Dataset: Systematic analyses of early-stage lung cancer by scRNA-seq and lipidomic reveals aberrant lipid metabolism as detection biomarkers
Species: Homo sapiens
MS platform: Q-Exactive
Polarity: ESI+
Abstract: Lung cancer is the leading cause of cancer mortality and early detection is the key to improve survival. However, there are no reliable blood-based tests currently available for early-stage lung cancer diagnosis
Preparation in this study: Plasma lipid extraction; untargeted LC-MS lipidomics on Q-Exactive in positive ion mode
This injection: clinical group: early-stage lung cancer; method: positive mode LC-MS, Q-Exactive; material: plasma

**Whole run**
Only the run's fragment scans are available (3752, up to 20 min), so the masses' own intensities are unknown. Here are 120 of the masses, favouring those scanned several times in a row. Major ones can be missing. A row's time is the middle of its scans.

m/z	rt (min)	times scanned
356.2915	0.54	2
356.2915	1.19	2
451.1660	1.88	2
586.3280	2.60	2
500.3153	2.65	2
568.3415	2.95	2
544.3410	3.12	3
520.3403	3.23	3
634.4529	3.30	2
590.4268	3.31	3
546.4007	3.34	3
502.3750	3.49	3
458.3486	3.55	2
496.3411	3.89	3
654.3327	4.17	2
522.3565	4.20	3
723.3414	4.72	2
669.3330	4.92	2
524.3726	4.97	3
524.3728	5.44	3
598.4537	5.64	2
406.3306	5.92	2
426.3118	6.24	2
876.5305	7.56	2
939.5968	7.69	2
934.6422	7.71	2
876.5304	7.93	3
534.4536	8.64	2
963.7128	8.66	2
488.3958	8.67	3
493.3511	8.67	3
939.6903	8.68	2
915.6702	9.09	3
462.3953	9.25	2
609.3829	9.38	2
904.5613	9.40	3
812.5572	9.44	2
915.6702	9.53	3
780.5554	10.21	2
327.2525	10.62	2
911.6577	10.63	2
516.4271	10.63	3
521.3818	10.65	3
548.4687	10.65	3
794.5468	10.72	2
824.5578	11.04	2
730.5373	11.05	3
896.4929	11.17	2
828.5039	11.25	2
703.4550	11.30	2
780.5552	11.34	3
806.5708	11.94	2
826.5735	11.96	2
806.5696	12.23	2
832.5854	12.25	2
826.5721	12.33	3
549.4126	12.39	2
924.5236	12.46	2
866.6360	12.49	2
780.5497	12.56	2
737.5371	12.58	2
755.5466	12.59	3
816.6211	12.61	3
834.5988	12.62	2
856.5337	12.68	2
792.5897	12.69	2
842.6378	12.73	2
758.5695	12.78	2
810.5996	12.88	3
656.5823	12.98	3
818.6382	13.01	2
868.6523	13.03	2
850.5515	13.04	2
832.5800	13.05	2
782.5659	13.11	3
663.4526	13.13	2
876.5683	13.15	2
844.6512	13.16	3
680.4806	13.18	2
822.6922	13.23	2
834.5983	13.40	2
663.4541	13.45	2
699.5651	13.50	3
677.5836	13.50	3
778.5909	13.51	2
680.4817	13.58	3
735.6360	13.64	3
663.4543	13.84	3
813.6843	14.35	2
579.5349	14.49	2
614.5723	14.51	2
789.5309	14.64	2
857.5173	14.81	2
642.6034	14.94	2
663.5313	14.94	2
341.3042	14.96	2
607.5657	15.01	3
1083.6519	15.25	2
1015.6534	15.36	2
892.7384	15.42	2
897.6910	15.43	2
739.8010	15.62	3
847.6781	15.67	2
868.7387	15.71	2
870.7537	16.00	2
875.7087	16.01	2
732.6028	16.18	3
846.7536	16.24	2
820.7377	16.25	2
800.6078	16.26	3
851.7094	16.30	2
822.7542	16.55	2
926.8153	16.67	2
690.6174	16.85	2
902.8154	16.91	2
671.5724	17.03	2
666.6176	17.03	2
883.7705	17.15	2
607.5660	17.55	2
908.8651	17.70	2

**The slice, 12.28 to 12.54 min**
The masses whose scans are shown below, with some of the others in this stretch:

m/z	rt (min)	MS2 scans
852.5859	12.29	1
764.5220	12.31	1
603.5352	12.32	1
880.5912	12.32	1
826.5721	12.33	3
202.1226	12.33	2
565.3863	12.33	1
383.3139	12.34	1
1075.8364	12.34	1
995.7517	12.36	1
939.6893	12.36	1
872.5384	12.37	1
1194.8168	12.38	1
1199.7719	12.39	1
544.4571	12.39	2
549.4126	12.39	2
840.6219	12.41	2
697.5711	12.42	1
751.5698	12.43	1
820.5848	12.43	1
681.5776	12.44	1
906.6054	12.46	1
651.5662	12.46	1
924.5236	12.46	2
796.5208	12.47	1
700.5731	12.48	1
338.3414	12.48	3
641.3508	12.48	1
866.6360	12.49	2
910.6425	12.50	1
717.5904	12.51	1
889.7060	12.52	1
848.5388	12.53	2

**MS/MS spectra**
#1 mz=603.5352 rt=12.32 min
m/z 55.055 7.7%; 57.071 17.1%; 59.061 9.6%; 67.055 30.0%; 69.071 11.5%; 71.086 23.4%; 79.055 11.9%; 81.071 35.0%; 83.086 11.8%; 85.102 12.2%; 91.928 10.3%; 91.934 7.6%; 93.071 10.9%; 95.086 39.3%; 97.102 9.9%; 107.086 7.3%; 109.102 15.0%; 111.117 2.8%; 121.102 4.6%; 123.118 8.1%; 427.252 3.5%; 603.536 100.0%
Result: Ion formula probably C39H71O4+.
Annotated peaks:
  55.055 C4H7+
  57.071 C4H9+
  67.055 C5H7+
  69.071 C5H9+
  71.086 C5H11+
  79.055 C6H7+
  81.071 C6H9+
  83.086 C6H11+
  85.102 C6H13+
  93.071 C7H9+
  95.086 C7H11+
  97.102 C7H13+
  107.086 C8H11+
  109.102 C8H13+
  111.117 C8H15+
  121.102 C9H13+
  123.118 C9H15+
  603.536 C39H71O4+ precursor

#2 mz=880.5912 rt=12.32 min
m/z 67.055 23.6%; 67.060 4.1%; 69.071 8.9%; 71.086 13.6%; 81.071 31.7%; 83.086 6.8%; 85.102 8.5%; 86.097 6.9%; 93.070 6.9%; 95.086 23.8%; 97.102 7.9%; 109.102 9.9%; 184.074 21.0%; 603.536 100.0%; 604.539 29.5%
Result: Ion formula C45H87NO13P+; adduct and structure open. (p = 0.98).
Annotated peaks:
  67.055 C5H7+
  69.071 C5H9+
  71.086 C5H11+
  81.071 C6H9+
  83.086 C6H11+
  85.102 C6H13+
  93.070 C7H9+
  95.086 C7H11+
  97.102 C7H13+
  109.102 C8H13+
  184.074 C5H15NO4P+
  603.536 C39H71O4+

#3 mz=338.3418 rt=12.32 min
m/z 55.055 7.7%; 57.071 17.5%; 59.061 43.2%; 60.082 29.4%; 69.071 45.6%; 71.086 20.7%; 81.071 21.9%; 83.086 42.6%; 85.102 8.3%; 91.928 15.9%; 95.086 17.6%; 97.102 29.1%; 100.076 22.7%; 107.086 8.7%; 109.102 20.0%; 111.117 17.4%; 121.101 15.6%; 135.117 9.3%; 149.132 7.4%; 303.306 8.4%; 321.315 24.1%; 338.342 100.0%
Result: Likely formula C22H43NO ([M+H]+, ion C22H44NO+). (p = 0.81).
Annotated peaks:
  55.055 C4H7+
  57.071 C4H9+
  60.082 C3H10N+
  69.071 C5H9+
  71.086 C5H11+
  81.071 C6H9+
  83.086 C6H11+
  85.102 C6H13+
  95.086 C7H11+
  97.102 C7H13+
  100.076 C5H10NO+
  107.086 C8H11+
  109.102 C8H13+
  111.117 C8H15+
  121.101 C9H13+
  135.117 C10H15+
  149.132 C11H17+
  303.306 C22H39+ (H2O + NH3 lost)
  321.315 C22H41O+ (NH3 lost)
  338.342 C22H44NO+ precursor

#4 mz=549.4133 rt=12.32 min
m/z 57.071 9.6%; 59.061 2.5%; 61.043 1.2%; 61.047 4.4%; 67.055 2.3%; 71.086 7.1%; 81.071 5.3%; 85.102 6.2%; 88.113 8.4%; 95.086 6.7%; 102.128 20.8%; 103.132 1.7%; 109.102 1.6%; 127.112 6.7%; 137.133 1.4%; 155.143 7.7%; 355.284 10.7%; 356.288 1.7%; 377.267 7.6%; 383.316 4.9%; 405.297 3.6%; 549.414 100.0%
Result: Ion formula C31H58NaO6+; adduct and structure open. (p = 1.00).
Annotated peaks:
  57.071 C4H9+
  67.055 C5H7+
  71.086 C5H11+
  81.071 C6H9+
  85.102 C6H13+
  95.086 C7H11+
  109.102 C8H13+
  127.112 C8H15O+
  137.133 C10H17+
  155.143 C10H19O+
  377.267 C21H38NaO4+
  405.297 C23H42NaO4+
  549.414 C31H58NaO6+ precursor

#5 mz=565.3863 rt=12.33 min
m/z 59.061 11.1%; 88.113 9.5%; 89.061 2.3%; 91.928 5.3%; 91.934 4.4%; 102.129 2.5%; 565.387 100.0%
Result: Ion formula C31H58KO6+; adduct and structure open. This ion alone may not settle the call.

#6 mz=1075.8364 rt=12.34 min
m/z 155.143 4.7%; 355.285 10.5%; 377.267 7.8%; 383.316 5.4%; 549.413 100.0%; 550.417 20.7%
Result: Ion formula C62H116NaO12+; adduct and structure open. Some main peaks are unassigned, so the spectrum may be mixed.

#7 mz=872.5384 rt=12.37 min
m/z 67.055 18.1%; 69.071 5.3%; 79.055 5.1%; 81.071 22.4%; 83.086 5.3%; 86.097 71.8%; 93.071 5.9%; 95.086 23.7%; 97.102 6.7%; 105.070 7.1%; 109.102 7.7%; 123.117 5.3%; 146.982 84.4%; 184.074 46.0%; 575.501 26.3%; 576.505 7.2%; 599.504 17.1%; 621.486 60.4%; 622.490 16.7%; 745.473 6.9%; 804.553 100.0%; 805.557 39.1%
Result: By mass alone: 123.117 C9H15+, 109.102 C8H13+, 105.070 C8H9+, 97.102 C7H13+, 95.086 C7H11+, 93.071 C7H9+, 86.097 C5H12N+, 83.086 C6H11+, 81.071 C6H9+, 79.055 C6H7+, 69.071 C5H9+, 67.055 C5H7+.

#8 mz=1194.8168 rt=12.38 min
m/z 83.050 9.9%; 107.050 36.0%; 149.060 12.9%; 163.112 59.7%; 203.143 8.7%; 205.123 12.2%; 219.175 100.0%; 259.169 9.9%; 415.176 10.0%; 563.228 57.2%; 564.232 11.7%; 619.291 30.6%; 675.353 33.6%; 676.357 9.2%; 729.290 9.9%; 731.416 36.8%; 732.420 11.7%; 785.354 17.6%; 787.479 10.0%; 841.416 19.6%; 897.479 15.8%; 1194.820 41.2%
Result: [M+NH4]+ of C73H108O12, probably Antioxidant 1010, CC(C)(C)c1cc(CCC(=O)OCC(COC(=O)CCc2cc(C(C)(C)C)c(O)c(C(C)(C)C)c2)(COC(=O)CCc2cc(C(C)(C)C)c(O)c(C(C)(C)C)c2)COC(=O)CCc2cc(C(C)(C)C)c(O)c(C(C)(C)C)c2)cc(C(C)(C)C)c1O. (p = 0.83).
Chance of each structure for C73H108O12 [M+NH4]+:
  Antioxidant 1010, CC(C)(C)c1cc(CCC(=O)OCC(COC(=O)CCc2cc(C(C)(C)C)c(O)c(C(C)(C)C)c2)(COC(=O)CCc2cc(C(C)(C)C)c(O)c(C(C)(C)C)c2)COC(=O)CCc2cc(C(C)(C)C)c(O)c(C(C)(C)C)c2)cc(C(C)(C)C)c1O 0.83
  none of these 0.17
Annotated peaks:
  83.050 C5H7O+
  107.050 C7H7O+ hydroxybenzyl
  149.060 C9H9O2+
  163.112 C11H15O+
  203.143 C14H19O+
  205.123 C13H17O2+
  219.175 C15H23O+ (*Cc1cc(C(C)(C)C)c(O)c(C(C)(C)C)c1)
  259.169 C17H23O2+
  415.176 C23H27O7+
  675.353 C40H51O9+
  729.290 C41H45O12+
  731.416 C44H59O9+
  785.354 C45H53O12+
  787.479 C48H67O9+
  841.416 C49H61O12+
  897.479 C53H69O12+
  1194.820 C73H112NO12+ precursor

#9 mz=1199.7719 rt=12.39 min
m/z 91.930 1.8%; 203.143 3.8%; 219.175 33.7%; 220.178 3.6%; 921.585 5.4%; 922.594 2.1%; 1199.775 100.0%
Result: Appears at about the same time as scan 8, and the two masses fit one molecule, C73H108O12, as [M+NH4]+ there and [M+Na]+ here. Best structure, with high confidence: Antioxidant 1010, CC(C)(C)c1cc(CCC(=O)OCC(COC(=O)CCc2cc(C(C)(C)C)c(O)c(C(C)(C)C)c2)(COC(=O)CCc2cc(C(C)(C)C)c(O)c(C(C)(C)C)c2)COC(=O)CCc2cc(C(C)(C)C)c(O)c(C(C)(C)C)c2)cc(C(C)(C)C)c1O (C73H108O12, [M+Na]+). (p = 0.96).
Chance of each structure for C73H108O12 [M+Na]+:
  Antioxidant 1010, CC(C)(C)c1cc(CCC(=O)OCC(COC(=O)CCc2cc(C(C)(C)C)c(O)c(C(C)(C)C)c2)(COC(=O)CCc2cc(C(C)(C)C)c(O)c(C(C)(C)C)c2)COC(=O)CCc2cc(C(C)(C)C)c(O)c(C(C)(C)C)c2)cc(C(C)(C)C)c1O 0.96
  none of these 0.04
Annotated peaks:
  203.143 C14H19O+
  1199.775 C73H108NaO12+ precursor

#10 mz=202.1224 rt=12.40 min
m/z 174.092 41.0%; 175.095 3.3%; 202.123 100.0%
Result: [M+H]+ of C13H15NO; best candidate, uncertain: 6-ethoxy-2,4-dimethylquinoline, CCOc1ccc2nc(C)cc(C)c2c1. (p = 0.66).
Chance of each structure for C13H15NO [M+H]+:
  6-ethoxy-2,4-dimethylquinoline, CCOc1ccc2nc(C)cc(C)c2c1 0.66
  none of these 0.34
Annotated peaks:
  174.092 C11H12NO+ (C2H4 lost)
  202.123 C13H16NO+ precursor

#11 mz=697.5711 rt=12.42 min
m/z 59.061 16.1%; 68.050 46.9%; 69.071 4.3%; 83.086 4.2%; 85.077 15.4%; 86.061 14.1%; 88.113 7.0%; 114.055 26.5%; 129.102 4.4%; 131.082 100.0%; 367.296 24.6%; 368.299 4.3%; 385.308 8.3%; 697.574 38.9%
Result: By mass alone: 114.055 C5H8NO2+, 88.113 C5H14N+, 86.061 C4H8NO+, 85.077 C4H9N2+, 68.050 C4H6N+, 59.061 C2H7N2+. Tentative formulas, best first: C40H77N2O7+ 0.14.

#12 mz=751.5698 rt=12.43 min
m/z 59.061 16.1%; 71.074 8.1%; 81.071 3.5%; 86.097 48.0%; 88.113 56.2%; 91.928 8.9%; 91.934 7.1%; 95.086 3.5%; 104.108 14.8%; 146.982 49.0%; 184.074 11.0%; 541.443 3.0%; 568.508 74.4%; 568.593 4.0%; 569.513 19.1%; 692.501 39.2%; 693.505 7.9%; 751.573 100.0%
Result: Likely formula C41H81N2O6P ([M+Na]+, ion C41H81N2NaO6P+). (p = 0.78).
Annotated peaks:
  59.061 C2H7N2+
  81.071 C6H9+
  86.097 C5H12N+
  88.113 C5H14N+
  95.086 C7H11+
  104.108 C5H14NO+
  692.501 C38H72NNaO6P+ (C3H9N lost)
  751.573 C41H81N2NaO6P+ precursor

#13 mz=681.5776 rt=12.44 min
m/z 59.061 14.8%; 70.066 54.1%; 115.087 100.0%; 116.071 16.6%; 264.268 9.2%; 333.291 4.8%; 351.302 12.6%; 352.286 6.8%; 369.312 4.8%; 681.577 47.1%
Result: [M+H]+ of C40H76N2O6; a weak lead is CCCCCCCCCCCCCC(CC(=O)NC(CCCN)C(=O)O)OC(=O)CC(O)CCCCCCCC1CC1CCCCCC or something close to it. (p = 0.52). Class: Carboxylic acids and derivatives.
Annotated peaks:
  59.061 C2H7N2+
  70.066 C4H8N+
  115.087 C5H11N2O+
  116.071 C5H10NO2+
  264.268 C18H34N+
  333.291 C21H37N2O+
  351.302 C21H39N2O2+
  352.286 C21H38NO3+
  369.312 C21H41N2O3+
  681.577 C40H77N2O6+ precursor

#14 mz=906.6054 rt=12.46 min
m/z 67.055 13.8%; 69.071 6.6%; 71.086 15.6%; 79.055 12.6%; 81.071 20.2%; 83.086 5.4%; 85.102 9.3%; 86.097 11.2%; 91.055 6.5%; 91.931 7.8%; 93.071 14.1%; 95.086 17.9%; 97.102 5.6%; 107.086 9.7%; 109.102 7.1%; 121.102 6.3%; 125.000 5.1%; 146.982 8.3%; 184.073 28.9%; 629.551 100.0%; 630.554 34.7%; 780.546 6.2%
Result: Ion formula probably C47H89NO13P+. (p = 0.58).
Annotated peaks:
  67.055 C5H7+
  69.071 C5H9+
  71.086 C5H11+
  79.055 C6H7+
  81.071 C6H9+
  83.086 C6H11+
  85.102 C6H13+
  91.055 C7H7+
  93.071 C7H9+
  95.086 C7H11+
  97.102 C7H13+
  107.086 C8H11+
  109.102 C8H13+
  121.102 C9H13+
  125.000 C2H6O4P+
  184.073 C5H15NO4P+
  629.551 C41H73O4+

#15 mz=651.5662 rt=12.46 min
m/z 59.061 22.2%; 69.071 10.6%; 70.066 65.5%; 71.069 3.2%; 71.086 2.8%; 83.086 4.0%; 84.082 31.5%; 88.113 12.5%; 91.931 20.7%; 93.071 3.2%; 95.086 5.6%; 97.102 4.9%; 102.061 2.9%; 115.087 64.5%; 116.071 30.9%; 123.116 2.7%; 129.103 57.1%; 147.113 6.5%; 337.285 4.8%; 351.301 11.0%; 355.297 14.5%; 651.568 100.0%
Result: Likely formula C39H74N2O5 ([M+H]+, ion C39H75N2O5+). (p = 0.93).
Annotated peaks:
  59.061 C2H7N2+
  69.071 C5H9+
  70.066 C4H8N+
  71.086 C5H11+
  83.086 C6H11+
  84.082 C5H10N+
  88.113 C5H14N+
  93.071 C7H9+
  95.086 C7H11+
  97.102 C7H13+
  115.087 C5H11N2O+
  116.071 C5H10NO2+
  129.103 C6H13N2O+
  147.113 C6H15N2O2+
  337.285 C20H37N2O2+
  351.301 C21H39N2O2+
  355.297 C20H39N2O3+
  651.568 C39H75N2O5+ precursor

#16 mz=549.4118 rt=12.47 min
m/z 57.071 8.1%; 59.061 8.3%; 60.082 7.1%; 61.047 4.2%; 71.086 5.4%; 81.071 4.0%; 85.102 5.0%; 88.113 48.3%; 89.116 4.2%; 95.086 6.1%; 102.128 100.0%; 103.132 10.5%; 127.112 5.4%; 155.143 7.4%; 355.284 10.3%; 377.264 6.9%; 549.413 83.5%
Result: Ion formula probably C31H58NaO6+. Some main peaks are unassigned, so the spectrum may be mixed.

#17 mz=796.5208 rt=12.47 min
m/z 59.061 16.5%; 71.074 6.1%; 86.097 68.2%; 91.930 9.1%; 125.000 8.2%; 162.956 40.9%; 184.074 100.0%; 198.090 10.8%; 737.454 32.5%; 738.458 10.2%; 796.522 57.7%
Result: Losses from the precursor: C3H9N to 737.454. By mass alone: 86.097 C5H12N+, 59.061 C2H7N2+.

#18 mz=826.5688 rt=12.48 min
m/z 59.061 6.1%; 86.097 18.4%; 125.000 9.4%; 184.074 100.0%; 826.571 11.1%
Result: By mass alone: 86.097 C5H12N+, 59.061 C2H7N2+.

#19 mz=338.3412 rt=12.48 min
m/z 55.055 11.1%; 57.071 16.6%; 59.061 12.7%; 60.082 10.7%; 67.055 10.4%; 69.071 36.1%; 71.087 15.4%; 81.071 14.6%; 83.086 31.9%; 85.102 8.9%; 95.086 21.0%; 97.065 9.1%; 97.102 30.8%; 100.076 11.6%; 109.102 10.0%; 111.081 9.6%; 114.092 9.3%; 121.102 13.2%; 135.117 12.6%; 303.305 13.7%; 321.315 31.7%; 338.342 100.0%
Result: Likely formula C22H43NO ([M+H]+, ion C22H44NO+). (p = 0.92).
Annotated peaks:
  55.055 C4H7+
  57.071 C4H9+
  60.082 C3H10N+
  67.055 C5H7+
  69.071 C5H9+
  71.087 C5H11+
  81.071 C6H9+
  83.086 C6H11+
  85.102 C6H13+
  95.086 C7H11+
  97.065 C6H9O+
  97.102 C7H13+
  100.076 C5H10NO+
  109.102 C8H13+
  111.081 C7H11O+
  114.092 C6H12NO+
  121.102 C9H13+
  135.117 C10H15+
  303.305 C22H39+ (H2O + NH3 lost)
  321.315 C22H41O+ (NH3 lost)
  338.342 C22H44NO+ precursor

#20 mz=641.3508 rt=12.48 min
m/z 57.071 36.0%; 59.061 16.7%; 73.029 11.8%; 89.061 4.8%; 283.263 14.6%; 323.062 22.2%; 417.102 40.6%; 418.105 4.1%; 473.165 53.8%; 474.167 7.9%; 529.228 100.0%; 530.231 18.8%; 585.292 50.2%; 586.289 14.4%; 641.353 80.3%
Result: Losses from the precursor: C4H8 to 585.292. By mass alone: 73.029 C3H5O2+, 59.061 C2H7N2+, 57.071 C4H9+.

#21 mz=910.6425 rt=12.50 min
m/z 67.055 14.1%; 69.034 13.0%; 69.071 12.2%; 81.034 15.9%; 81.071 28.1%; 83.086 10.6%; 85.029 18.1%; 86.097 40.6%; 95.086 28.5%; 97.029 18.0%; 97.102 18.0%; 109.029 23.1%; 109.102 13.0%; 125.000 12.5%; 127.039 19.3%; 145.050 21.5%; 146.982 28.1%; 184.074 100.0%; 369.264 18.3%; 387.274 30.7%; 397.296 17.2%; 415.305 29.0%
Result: By mass alone: 109.102 C8H13+, 97.102 C7H13+, 95.086 C7H11+, 86.097 C5H12N+, 85.029 C4H5O2+, 83.086 C6H11+, 81.071 C6H9+, 69.071 C5H9+, 67.055 C5H7+.

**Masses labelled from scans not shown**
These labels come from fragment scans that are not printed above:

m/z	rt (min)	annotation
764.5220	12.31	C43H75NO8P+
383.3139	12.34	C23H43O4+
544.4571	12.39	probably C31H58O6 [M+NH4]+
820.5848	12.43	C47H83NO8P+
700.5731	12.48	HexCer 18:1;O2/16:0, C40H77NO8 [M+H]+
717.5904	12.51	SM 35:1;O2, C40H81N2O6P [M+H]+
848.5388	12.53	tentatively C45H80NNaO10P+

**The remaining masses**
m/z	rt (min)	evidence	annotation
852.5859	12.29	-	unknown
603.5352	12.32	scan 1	tentatively C39H71O4+
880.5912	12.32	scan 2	C45H87NO13P+
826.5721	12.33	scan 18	unknown
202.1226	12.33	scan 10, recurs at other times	tentatively 6-ethoxy-2,4-dimethylquinoline, C13H15NO [M+H]+ (perhaps background, or a peak's tail)
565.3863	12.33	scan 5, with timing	probably [M+K]+ of the molecule that gives 544.4571 (C31H58O6)
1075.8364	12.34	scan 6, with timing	probably [2M+Na]+ of the molecule that gives 544.4571 (C31H58O6)
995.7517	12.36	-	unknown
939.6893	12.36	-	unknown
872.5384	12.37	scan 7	unknown
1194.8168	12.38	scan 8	likely Antioxidant 1010, C73H108O12 [M+NH4]+, usually a lab contaminant
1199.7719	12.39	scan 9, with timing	probably [M+Na]+ of the molecule that gives 1194.8168 (likely Antioxidant 1010), usually a lab contaminant
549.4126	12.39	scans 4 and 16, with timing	probably [M+Na]+ of the molecule that gives 544.4571 (C31H58O6)
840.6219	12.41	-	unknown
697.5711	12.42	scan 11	unknown
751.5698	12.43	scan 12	probably C41H81N2O6P [M+Na]+
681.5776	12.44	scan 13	tentatively CCCCCCCCCCCCCC(CC(=O)NC(CCCN)C(=O)O)OC(=O)CC(O)CCCCCCCC1CC1CCCCCC or an isomer, C40H76N2O6 [M+H]+
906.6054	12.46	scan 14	tentatively C47H89NO13P+
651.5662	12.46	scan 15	probably C39H74N2O5 [M+H]+
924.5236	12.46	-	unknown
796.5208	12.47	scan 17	unknown
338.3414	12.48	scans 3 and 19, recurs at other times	probably C22H43NO [M+H]+ (perhaps background, or a peak's tail)
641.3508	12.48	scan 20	unknown
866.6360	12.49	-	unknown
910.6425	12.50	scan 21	unknown
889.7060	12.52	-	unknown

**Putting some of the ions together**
- At 12.38 min, 2 masses probably come from one molecule, likely Antioxidant 1010 (C73H108O12), usually a lab contaminant: 1194.8168 [M+NH4]+ and 1199.7719 [M+Na]+.
- At 12.39 min, 4 masses probably come from one molecule, C31H58O6: 544.4571 [M+NH4]+, 549.4126 [M+Na]+, 565.3863 [M+K]+ and 1075.8364 [2M+Na]+.